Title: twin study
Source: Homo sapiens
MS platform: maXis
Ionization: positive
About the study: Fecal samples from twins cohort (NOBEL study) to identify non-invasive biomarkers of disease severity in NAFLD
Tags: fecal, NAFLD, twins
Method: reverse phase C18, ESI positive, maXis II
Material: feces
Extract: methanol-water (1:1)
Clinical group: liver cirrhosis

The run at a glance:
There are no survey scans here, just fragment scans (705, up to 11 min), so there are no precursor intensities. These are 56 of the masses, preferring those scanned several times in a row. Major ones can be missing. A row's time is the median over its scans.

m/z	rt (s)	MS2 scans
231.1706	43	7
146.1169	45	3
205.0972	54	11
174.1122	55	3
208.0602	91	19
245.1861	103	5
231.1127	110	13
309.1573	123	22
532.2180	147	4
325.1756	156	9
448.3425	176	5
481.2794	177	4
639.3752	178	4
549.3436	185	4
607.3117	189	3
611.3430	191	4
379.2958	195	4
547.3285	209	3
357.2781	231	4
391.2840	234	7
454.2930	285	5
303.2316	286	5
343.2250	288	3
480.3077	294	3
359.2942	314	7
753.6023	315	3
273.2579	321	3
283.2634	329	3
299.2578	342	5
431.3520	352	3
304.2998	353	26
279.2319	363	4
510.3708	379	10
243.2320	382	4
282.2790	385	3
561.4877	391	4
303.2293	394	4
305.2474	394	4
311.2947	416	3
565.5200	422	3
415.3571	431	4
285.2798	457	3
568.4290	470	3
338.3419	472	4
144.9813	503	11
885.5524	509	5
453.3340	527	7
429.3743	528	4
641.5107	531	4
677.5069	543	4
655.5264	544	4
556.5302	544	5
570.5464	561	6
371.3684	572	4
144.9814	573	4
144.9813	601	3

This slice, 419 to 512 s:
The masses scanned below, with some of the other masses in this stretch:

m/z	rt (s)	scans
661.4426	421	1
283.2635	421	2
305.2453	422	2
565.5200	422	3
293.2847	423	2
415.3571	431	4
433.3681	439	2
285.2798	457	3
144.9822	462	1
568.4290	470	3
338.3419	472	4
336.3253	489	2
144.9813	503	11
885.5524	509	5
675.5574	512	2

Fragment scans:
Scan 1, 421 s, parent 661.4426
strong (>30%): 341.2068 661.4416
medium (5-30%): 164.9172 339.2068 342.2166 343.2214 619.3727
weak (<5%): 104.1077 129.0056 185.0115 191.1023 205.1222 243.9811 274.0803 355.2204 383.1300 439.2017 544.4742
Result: Ion formula probably C40H62NaO6+.

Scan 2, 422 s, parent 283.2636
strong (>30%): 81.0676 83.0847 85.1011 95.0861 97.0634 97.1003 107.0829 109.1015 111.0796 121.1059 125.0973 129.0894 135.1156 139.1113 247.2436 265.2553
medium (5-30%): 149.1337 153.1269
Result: Assigned ions: 111.0796 C7H11O+, 95.0861 C7H11+, 83.0847 C6H11+. Ion formula C18H35O2+; adduct and structure open.

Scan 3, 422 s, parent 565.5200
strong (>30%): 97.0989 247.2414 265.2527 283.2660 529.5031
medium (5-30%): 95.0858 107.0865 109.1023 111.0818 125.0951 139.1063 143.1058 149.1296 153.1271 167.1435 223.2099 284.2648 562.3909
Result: Ion formula C36H69O4+; adduct and structure open. A better scan would help confirm this.

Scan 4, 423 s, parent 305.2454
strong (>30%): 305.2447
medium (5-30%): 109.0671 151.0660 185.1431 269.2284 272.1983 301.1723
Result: Ion formula C18H34NaO2+; adduct and structure open. Another ion of the same compound would help confirm this.

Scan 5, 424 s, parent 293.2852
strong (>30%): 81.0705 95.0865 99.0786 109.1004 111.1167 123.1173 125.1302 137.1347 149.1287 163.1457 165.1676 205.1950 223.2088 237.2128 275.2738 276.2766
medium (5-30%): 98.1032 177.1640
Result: Tentative formulas, best first: C20H37O+ 0.72. Under C20H37O+: peaks explained: 275.2738 C20H35+, 205.1950 C15H25+, 123.1173 C9H15+, 111.1167 C8H15+, 109.1004 C8H13+, 81.0705 C6H9+. Precursor loses H2O to 275.2738.

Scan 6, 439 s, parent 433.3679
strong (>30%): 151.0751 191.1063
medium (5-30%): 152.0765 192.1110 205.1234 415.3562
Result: Peaks explained: 415.3562 C28H47O2+, 191.1063 C12H15O2+, 151.0751 C9H11O2+. C28H49O3+; most likely C28H48O3 as [M+H]+. No structure assigned. Class: Prenol lipids.

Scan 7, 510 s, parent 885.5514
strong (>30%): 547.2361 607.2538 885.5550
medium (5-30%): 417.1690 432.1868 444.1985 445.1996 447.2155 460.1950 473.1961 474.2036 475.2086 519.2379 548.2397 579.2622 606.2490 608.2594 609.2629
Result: C55H73N4O6+; most likely C55H72N4O6 as [M+H]+. No structure assigned. Class: Tetrapyrroles and derivatives.
Possible structures for C55H72N4O6 [M+H]+ (probability):
  Pheophytin-b, C=Cc1c(C)c2cc3nc(c4c5[nH]c(cc6nc(cc1[nH]2)C(C=O)=C6CC)c(C)c5C(=O)C4C(=O)OC)C(CCC(=O)OCC=C(C)CCCC(C)CCCC(C)CCCC(C)C)C3C 0.21
  C=CC1=C(C)c2cc3[nH]c(c4c5nc(cc6[nH]c(cc1n2)c(C=O)c6CC)C(C)=C5C(=O)C4C(=O)OC)C(CCC(=O)OCC=C(C)CCCC(C)CCCC(C)CCCC(C)C)C3C 0.10
  CCC1=C(C)c2cc3[nH]c(cc4nc(c5c6[nH]c(cc1n2)c(C)c6C(O)=C5C(=O)OC)C(CCC(=O)OCC=C(C)CCCC(C)CCCC(C)CCCC(C)C)=C4C)c(C)c3C(C)=O 0.05
  CCC1=C(C)c2cc3[nH]c(cc4nc(c5c6[nH]c(cc1n2)c(C)c6C(=O)C=5C(=O)OC)C(CCC(=O)OCC=C(C)CCCC(C)CCCC(C)CCCC(C)C)=C4C)c(C)c3=C(C)O 0.03
  C=Cc1c(C=O)c2cc3nc(c4c5[nH]c(cc6nc(cc1[nH]2)C(C)=C6CC)c(C)c5C(O)=C4C(=O)OC)C(CCC(=O)OCC=C(C)CCCC(C)CCCC(C)CCCC(C)C)C3C 0.03
  none of these 0.58

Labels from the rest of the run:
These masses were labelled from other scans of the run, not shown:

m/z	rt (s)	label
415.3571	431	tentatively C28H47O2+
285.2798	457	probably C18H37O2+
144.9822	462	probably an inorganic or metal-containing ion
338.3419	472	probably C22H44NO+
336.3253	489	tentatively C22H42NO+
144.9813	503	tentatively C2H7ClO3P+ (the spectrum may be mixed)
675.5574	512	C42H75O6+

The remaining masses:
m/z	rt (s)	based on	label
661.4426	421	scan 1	tentatively C40H62NaO6+
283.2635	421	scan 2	probably C18H35O2+
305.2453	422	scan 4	probably C18H34NaO2+
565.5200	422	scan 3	probably C36H69O4+
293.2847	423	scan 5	unknown
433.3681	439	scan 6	probably C28H48O3 [M+H]+
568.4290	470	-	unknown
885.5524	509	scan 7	probably C55H72N4O6 [M+H]+